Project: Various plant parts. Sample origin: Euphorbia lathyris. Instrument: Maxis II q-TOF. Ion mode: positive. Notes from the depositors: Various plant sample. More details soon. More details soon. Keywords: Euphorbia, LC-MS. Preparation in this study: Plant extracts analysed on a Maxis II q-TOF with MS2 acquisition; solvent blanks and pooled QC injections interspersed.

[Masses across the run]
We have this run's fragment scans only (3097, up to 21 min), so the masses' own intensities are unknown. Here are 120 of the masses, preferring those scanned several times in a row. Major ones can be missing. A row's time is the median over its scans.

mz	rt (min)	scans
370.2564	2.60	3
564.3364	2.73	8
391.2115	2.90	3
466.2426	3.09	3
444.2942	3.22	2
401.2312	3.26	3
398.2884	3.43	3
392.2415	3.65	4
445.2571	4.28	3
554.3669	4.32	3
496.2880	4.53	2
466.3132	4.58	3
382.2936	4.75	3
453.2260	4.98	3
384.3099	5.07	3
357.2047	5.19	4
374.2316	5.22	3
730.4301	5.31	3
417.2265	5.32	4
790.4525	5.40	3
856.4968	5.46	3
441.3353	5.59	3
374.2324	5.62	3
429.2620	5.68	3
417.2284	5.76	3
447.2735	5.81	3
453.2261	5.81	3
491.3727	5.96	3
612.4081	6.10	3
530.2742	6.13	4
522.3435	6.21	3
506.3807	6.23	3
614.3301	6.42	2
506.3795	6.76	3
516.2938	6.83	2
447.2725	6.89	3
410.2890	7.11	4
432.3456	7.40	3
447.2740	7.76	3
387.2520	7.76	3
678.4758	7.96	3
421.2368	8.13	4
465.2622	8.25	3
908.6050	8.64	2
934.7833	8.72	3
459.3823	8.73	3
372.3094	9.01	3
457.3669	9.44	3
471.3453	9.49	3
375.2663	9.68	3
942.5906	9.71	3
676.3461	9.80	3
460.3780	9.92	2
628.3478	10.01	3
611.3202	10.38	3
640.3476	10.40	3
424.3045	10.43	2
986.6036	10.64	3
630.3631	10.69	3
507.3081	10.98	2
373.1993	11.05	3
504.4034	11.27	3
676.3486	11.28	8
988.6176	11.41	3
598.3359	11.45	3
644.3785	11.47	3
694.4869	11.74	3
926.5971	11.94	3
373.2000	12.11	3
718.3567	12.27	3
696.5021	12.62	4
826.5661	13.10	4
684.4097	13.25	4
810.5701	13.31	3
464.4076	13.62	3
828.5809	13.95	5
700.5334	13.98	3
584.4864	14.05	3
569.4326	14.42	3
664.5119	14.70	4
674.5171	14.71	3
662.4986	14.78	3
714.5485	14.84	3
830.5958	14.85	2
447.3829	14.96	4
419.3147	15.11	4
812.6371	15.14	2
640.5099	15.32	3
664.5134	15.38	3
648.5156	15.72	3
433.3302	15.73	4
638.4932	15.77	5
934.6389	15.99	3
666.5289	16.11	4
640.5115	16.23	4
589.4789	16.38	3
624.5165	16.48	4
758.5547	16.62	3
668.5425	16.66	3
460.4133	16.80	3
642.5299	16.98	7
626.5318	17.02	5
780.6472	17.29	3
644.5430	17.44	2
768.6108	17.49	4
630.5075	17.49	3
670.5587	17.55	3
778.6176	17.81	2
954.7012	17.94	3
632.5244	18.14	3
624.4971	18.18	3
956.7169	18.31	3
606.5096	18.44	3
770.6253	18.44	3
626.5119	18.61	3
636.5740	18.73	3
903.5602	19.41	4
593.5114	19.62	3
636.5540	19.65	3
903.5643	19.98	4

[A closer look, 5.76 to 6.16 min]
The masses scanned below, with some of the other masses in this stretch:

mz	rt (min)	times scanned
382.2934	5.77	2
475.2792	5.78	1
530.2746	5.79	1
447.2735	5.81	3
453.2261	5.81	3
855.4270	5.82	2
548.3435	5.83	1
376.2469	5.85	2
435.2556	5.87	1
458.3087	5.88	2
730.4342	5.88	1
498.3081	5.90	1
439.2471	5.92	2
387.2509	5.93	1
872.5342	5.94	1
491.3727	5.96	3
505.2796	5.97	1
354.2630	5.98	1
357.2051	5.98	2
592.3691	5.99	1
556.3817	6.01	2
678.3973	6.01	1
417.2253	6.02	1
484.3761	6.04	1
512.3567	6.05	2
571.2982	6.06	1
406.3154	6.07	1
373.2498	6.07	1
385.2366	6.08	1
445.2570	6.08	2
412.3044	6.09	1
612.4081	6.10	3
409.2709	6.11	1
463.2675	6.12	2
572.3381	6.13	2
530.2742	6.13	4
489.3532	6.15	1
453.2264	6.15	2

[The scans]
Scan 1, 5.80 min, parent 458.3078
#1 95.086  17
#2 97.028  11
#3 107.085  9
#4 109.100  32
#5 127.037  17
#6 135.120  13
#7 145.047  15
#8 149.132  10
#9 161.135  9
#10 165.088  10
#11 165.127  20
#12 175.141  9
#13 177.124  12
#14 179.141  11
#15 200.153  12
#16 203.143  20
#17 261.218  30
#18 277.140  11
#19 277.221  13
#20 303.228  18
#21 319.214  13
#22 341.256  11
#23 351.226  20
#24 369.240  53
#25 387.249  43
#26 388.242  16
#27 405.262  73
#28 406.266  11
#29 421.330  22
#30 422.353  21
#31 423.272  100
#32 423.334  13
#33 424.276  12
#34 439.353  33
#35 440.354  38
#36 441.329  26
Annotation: Tentative composition C24H44NO7+. Confidence 0.57.
Peak assignments: 95.086 C7H11+; 97.028 C5H5O2+; 107.085 C8H11+; 109.100 C8H13+; 165.127 C11H17O+; 179.141 C12H19O+; 203.143 C14H19O+; 369.240 C24H33O3+; 387.249 C24H35O4+; 405.262 C24H37O5+ (loss of 2 H2O + NH3); 423.272 C24H39O6+ (loss of H2O + NH3)

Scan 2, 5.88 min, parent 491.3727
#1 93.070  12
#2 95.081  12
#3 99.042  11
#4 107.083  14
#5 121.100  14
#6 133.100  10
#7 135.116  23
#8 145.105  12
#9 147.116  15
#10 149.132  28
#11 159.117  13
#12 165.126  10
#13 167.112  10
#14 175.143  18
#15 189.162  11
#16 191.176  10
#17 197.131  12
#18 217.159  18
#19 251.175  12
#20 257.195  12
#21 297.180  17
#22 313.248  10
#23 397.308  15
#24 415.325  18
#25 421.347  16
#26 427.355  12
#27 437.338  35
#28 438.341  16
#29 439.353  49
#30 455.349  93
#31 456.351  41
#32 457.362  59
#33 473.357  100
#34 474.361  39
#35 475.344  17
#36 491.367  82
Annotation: Tentative composition C30H51O5+.

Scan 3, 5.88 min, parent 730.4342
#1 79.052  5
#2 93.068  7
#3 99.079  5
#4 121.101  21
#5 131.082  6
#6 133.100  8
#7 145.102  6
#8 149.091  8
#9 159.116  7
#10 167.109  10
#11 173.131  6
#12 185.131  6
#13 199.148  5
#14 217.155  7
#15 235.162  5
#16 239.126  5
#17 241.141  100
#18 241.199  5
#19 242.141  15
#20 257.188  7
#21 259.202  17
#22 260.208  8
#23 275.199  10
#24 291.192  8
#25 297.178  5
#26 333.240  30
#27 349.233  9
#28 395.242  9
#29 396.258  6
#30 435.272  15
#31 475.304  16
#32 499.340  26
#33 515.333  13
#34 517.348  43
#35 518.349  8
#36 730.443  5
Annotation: Fragments with one fitting formula: 173.131 C13H17+, 159.116 C12H15+, 149.091 C5H13N2O3+. No formula scored well. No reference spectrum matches.

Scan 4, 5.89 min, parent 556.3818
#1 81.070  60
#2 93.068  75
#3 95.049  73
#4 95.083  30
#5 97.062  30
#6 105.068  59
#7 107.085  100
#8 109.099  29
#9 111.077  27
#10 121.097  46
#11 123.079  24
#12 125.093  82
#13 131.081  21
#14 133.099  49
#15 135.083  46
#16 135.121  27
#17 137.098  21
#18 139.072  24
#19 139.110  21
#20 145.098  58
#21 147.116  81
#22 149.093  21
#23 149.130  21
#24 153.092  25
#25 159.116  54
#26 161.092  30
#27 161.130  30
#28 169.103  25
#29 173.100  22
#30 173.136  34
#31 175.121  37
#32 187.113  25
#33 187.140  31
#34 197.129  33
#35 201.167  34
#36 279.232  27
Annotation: Fragments with one fitting formula: 159.116 C12H15+, 147.116 C11H15+, 107.085 C8H11+, 95.049 C6H7O+, 81.070 C6H9+. No formula scored well. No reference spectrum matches.

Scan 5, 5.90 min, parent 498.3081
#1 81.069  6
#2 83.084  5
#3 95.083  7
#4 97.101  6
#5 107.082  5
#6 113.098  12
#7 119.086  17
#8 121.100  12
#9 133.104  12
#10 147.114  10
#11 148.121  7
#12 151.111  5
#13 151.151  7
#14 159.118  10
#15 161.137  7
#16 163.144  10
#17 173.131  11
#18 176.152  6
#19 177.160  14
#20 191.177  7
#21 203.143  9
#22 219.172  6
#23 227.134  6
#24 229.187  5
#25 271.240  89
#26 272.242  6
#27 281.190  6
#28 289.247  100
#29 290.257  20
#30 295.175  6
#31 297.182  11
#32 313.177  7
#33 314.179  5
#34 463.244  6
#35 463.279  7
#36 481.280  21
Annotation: Tentative composition C24H44N5O4S+. Confidence 0.54.
Peak assignments: 81.069 C6H9+; 97.101 C7H13+; 107.082 C3H11N2O2+; 151.111 C10H15O+; 159.118 C9H19S+; 163.144 C7H19N2O2+; 173.131 C13H17+; 203.143 C14H19O+; 271.240 C20H31+; 289.247 C15H33N2O3+; 290.257 C18H32N3+; 295.175 C14H23N4O3+; 297.182 C12H29N2O4S+; 314.179 C13H24N5O4+; 481.280 C24H41N4O4S+ (loss of NH3)

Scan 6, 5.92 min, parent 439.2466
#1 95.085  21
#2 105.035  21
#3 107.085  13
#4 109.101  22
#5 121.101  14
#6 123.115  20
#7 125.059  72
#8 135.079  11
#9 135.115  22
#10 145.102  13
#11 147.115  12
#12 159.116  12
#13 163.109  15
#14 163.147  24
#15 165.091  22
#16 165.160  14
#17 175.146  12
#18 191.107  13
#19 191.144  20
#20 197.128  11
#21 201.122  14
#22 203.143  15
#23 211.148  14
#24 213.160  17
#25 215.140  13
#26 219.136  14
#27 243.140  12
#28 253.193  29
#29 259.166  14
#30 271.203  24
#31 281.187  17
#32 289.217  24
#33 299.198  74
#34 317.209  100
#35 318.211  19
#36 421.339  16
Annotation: Ion formula C27H35O5+; adduct and structure open. Confidence 0.96.
Peak assignments: 95.085 C7H11+; 107.085 C8H11+; 109.101 C8H13+; 125.059 C7H9O2+; 135.079 C9H11O+; 159.116 C12H15+; 163.147 C12H19+; 165.091 C10H13O2+; 175.146 C13H19+; 191.107 C12H15O2+; 203.143 C14H19O+; 211.148 C16H19+; 219.136 C14H19O2+; 253.193 C19H25+; 271.203 C19H27O+; 281.187 C20H25O+; 299.198 C20H27O2+; 317.209 C20H29O3+

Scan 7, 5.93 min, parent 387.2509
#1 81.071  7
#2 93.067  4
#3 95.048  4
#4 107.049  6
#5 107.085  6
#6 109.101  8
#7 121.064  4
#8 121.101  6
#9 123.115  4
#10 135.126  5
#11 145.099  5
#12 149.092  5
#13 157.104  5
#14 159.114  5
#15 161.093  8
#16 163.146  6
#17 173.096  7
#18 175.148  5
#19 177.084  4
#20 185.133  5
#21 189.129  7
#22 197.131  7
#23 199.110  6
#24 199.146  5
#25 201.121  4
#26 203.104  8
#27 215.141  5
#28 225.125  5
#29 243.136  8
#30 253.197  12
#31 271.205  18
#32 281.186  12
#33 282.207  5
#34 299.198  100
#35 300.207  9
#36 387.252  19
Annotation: C24H35O4+; most likely C24H34O4 as [M+H]+. No structure assigned. Confidence 0.77.
Peak assignments: 95.048 C6H7O+; 107.049 C7H7O+; 107.085 C8H11+; 109.101 C8H13+; 121.064 C8H9O+; 173.096 C12H13O+; 175.148 C13H19+; 197.131 C15H17+; 199.110 C14H15O+; 199.146 C15H19+; 215.141 C15H19O+; 225.125 C16H17O+; 243.136 C16H19O2+; 271.205 C19H27O+; 299.198 C20H27O2+ (loss of C4H8O2); 387.252 precursor

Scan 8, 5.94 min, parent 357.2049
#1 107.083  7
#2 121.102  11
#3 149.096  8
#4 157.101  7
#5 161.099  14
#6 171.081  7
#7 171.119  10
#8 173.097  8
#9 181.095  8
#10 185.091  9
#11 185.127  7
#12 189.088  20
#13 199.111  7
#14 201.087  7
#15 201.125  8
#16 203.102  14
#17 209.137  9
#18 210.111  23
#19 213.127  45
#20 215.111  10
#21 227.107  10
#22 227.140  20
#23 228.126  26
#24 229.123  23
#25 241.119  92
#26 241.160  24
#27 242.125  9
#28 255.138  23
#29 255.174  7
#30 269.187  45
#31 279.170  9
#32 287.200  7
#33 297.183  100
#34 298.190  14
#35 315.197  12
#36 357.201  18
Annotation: Tentative composition C22H29O4+. A better scan would help confirm this. Confidence 0.81.
Peak assignments: 157.101 C12H13+; 199.111 C14H15O+; 201.125 C14H17O+; 213.127 C15H17O+; 227.140 C16H19O+; 241.119 C16H17O2+; 255.138 C17H19O2+; 255.174 C18H23O+; 269.187 C19H25O+ (loss of C3H4O3); 287.200 C19H27O2+ (loss of C3H2O2); 297.183 C20H25O2+ (loss of C2H4O2); 298.190 C20H26O2+•; 357.201 precursor

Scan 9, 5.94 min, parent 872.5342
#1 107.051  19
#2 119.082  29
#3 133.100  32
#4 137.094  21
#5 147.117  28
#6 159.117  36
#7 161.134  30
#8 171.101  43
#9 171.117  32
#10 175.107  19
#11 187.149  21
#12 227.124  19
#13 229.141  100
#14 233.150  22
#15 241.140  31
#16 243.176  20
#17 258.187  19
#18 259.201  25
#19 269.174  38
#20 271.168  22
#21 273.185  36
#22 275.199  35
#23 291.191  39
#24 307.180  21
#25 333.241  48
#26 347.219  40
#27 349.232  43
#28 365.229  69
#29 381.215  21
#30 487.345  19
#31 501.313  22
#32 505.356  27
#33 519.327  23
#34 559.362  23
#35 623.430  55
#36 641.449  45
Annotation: Tentative composition C45H78NO15+. Confidence 0.57.
Peak assignments: 147.117 C11H15+; 171.101 C9H15O3+; 171.117 C13H15+; 229.141 C12H21O4+; 269.174 C15H25O4+; 271.168 C18H23O2+; 273.185 C18H25O2+; 275.199 C18H27O2+; 333.241 C21H33O3+; 347.219 C21H31O4+; 365.229 C21H33O5+; 519.327 C30H47O7+; 623.430 C32H63O11+; 641.449 C35H63NO9+•

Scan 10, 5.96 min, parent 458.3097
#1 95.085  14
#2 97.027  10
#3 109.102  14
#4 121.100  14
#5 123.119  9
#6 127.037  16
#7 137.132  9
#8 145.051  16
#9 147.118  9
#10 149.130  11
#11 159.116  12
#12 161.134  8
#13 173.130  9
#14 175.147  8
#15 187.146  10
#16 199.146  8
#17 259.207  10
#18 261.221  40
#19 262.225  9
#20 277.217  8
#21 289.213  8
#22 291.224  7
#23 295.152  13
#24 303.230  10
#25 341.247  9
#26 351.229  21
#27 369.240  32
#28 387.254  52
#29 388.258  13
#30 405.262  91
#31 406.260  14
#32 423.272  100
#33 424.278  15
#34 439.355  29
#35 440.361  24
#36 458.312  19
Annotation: C24H44NO7+; most likely C24H40O7 as [M+NH4]+. No structure assigned. Confidence 0.81.
Peak assignments: 95.085 C7H11+; 137.132 C10H17+; 159.116 C12H15+; 173.130 C13H17+; 175.147 C13H19+; 187.146 C14H19+; 199.146 C15H19+; 261.221 C18H29O+; 341.247 C23H33O2+; 369.240 C24H33O3+; 405.262 C24H37O5+ (loss of 2 H2O + NH3); 423.272 C24H39O6+ (loss of H2O + NH3); 458.312 precursor

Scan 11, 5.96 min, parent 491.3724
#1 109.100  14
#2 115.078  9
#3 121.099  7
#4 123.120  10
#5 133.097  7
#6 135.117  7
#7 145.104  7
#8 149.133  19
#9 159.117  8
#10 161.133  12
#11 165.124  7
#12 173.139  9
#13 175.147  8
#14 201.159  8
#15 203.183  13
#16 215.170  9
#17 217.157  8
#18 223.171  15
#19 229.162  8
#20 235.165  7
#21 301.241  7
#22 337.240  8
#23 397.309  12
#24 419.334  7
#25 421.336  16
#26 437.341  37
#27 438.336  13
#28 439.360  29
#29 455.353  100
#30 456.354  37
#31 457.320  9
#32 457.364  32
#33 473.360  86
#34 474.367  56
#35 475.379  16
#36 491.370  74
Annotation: Ion formula C30H51O5+; adduct and structure open. Another ion of the same compound would help confirm this.

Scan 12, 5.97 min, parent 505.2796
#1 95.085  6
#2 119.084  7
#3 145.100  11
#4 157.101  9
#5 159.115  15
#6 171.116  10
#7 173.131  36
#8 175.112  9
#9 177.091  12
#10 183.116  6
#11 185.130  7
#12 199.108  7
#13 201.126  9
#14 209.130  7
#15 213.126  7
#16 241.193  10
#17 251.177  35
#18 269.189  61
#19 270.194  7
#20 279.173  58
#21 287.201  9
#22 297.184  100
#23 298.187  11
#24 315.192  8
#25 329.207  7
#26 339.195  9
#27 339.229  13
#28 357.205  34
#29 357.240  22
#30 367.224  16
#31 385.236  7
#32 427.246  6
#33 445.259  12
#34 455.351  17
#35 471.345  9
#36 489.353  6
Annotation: Tentative composition C28H41O8+. Confidence 0.57.
Peak assignments: 95.085 C7H11+; 145.100 C11H13+; 157.101 C12H13+; 171.116 C13H15+; 173.131 C13H17+; 175.112 C12H15O+; 177.091 C11H13O2+; 183.116 C14H15+; 201.126 C14H17O+; 209.130 C16H17+; 213.126 C15H17O+; 241.193 C18H25+; 251.177 C19H23+; 269.189 C19H25O+; 279.173 C20H23O+; 297.184 C20H25O2+; 315.192 C20H27O3+; 329.207 C21H29O3+; 339.195 C22H27O3+; 339.229 C23H31O2+; 357.205 C22H29O4+; 357.240 C23H33O3+; 367.224 C24H31O3+; 385.236 C24H33O4+; 427.246 C26H35O5+ (loss of C2H6O3); 445.259 C26H37O6+ (loss of C2H4O2)
Structure candidates for C28H40O8 [M+H]+, most likely first: CCCC(=O)OC1C(C)CC2(OC(C)=O)C(=O)C(C)=CC3C(CCC4(CO4)C(OC(C)=O)C12)C3(C)C: 0.13; something else: 0.87

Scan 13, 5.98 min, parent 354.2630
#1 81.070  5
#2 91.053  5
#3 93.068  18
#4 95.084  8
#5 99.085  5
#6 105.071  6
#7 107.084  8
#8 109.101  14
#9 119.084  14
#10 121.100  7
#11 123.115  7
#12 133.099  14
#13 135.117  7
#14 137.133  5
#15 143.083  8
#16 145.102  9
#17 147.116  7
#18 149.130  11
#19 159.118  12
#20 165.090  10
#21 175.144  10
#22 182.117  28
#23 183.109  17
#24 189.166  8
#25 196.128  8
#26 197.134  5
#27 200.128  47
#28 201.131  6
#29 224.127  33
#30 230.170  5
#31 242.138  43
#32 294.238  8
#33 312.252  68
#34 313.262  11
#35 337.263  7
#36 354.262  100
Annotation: Ion formula C20H36NO4+; adduct and structure open. Confidence 0.98.
Peak assignments: 81.070 C6H9+; 91.053 C7H7+; 93.068 C7H9+; 95.084 C7H11+; 109.101 C8H13+; 119.084 C9H11+; 135.117 C10H15+; 147.116 C11H15+; 165.090 C10H13O2+; 182.117 C10H16NO2+; 200.128 C10H18NO3+; 224.127 C12H18NO3+; 242.138 C12H20NO4+; 312.252 C18H34NO3+ (loss of C2H2O); 354.262 precursor

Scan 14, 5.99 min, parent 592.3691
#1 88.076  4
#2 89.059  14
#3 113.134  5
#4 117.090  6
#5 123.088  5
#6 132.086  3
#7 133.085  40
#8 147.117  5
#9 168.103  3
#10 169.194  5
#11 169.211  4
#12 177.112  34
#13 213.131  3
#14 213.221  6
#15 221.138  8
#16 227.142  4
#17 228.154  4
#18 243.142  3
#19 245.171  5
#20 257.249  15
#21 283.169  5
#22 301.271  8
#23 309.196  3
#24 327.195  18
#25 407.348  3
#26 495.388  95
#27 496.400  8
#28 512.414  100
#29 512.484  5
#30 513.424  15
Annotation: Tentative composition C26H58NO11S+. Confidence 0.85. Likely class: Organic sulfuric acids and derivatives.
Peak assignments: 89.059 C4H9O2+; 117.090 C6H13O2+; 169.194 C12H25+; 177.112 C8H17O4+; 213.221 C14H29O+; 221.138 C10H21O5+; 227.142 C16H19O+; 301.271 C18H37O3+; 495.388 C26H55O8+ (loss of H3NO3S)

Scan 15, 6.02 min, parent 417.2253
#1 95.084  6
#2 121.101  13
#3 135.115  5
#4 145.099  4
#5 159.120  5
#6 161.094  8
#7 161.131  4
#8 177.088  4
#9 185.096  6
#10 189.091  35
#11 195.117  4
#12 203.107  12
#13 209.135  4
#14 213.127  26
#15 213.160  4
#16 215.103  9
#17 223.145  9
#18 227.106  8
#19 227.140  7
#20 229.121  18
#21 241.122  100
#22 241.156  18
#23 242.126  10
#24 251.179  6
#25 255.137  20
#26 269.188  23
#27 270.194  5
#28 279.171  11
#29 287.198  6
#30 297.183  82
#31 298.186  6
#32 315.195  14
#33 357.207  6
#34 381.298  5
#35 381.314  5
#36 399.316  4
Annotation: C24H33O6+; most likely C24H32O6 as [M+H]+. No structure assigned. Confidence 0.80.
Peak assignments: 161.094 C11H13O+; 185.096 C13H13O+; 189.091 C12H13O2+; 195.117 C15H15+; 213.127 C15H17O+; 227.106 C15H15O2+; 227.140 C16H19O+; 229.121 C15H17O2+; 241.122 C16H17O2+; 241.156 C17H21O+; 251.179 C19H23+; 255.137 C17H19O2+; 269.188 C19H25O+; 287.198 C19H27O2+; 297.183 C20H25O2+; 315.195 C20H27O3+

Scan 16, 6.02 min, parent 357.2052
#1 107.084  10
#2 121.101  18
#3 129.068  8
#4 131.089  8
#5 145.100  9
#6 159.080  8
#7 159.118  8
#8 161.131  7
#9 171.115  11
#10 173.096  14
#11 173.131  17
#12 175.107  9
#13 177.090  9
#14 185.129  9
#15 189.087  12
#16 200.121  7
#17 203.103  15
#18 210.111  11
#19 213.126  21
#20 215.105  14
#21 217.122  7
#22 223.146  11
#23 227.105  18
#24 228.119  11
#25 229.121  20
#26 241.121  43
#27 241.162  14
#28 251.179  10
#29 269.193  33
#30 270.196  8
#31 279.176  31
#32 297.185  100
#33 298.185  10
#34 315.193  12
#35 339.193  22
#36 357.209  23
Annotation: Ion formula C22H29O4+; adduct and structure open. Confidence 1.00.
Peak assignments: 107.084 C8H11+; 129.068 C10H9+; 145.100 C11H13+; 159.080 C11H11O+; 171.115 C13H15+; 173.096 C12H13O+; 173.131 C13H17+; 177.090 C11H13O2+; 213.126 C15H17O+; 215.105 C14H15O2+; 217.122 C14H17O2+; 223.146 C17H19+; 227.105 C15H15O2+; 229.121 C15H17O2+; 241.121 C16H17O2+; 251.179 C19H23+; 297.185 C20H25O2+ (loss of C2H4O2); 315.193 C20H27O3+ (loss of C2H2O); 339.193 C22H27O3+ (loss of H2O)

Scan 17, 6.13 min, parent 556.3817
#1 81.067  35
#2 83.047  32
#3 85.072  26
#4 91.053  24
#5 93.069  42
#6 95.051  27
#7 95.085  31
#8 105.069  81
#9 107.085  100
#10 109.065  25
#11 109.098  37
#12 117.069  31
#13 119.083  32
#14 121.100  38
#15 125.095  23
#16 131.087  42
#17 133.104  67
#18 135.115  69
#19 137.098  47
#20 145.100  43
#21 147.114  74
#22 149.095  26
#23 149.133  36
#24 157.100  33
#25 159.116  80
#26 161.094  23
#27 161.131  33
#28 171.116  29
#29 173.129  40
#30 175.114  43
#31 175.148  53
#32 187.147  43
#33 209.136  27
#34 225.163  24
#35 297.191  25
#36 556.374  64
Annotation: Fragments with one fitting formula: 171.116 C13H15+, 159.116 C12H15+, 157.100 C12H13+, 135.115 C10H15+, 117.069 C9H9+, 109.065 C7H9O+, 107.085 C8H11+, 105.069 C8H9+, 95.085 C7H11+. No formula scored well. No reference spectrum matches.

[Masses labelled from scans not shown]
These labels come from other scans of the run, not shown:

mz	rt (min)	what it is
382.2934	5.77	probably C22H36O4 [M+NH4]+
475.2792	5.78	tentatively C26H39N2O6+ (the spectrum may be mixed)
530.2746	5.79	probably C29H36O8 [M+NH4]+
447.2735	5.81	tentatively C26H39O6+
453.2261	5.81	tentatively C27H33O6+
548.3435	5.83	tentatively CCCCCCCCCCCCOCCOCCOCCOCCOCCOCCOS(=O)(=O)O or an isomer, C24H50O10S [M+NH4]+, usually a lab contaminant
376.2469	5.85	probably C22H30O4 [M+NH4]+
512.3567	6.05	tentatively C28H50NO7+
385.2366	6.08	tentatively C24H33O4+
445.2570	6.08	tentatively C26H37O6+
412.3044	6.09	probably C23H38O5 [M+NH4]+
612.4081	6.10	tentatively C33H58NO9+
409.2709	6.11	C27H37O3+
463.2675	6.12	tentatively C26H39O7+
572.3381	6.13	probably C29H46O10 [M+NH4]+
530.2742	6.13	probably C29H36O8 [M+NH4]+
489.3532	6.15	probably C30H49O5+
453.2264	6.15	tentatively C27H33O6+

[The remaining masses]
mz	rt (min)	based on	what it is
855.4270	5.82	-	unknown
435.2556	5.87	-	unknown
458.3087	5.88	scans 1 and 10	probably C24H40O7 [M+NH4]+
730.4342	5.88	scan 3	unknown
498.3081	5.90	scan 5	tentatively C24H44N5O4S+
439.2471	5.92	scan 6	C27H35O5+
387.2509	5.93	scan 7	probably C24H34O4 [M+H]+
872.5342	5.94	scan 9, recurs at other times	tentatively C45H78NO15+ (perhaps background, or a peak's tail)
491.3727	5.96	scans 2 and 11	tentatively C30H51O5+
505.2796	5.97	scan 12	tentatively C28H41O8+
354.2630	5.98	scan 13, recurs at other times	C20H36NO4+ (perhaps background, or a peak's tail)
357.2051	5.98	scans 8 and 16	tentatively C22H29O4+
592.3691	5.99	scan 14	tentatively C26H58NO11S+
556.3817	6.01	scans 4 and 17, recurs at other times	unknown (perhaps background, or a peak's tail)
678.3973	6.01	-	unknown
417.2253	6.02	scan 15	probably C24H32O6 [M+H]+
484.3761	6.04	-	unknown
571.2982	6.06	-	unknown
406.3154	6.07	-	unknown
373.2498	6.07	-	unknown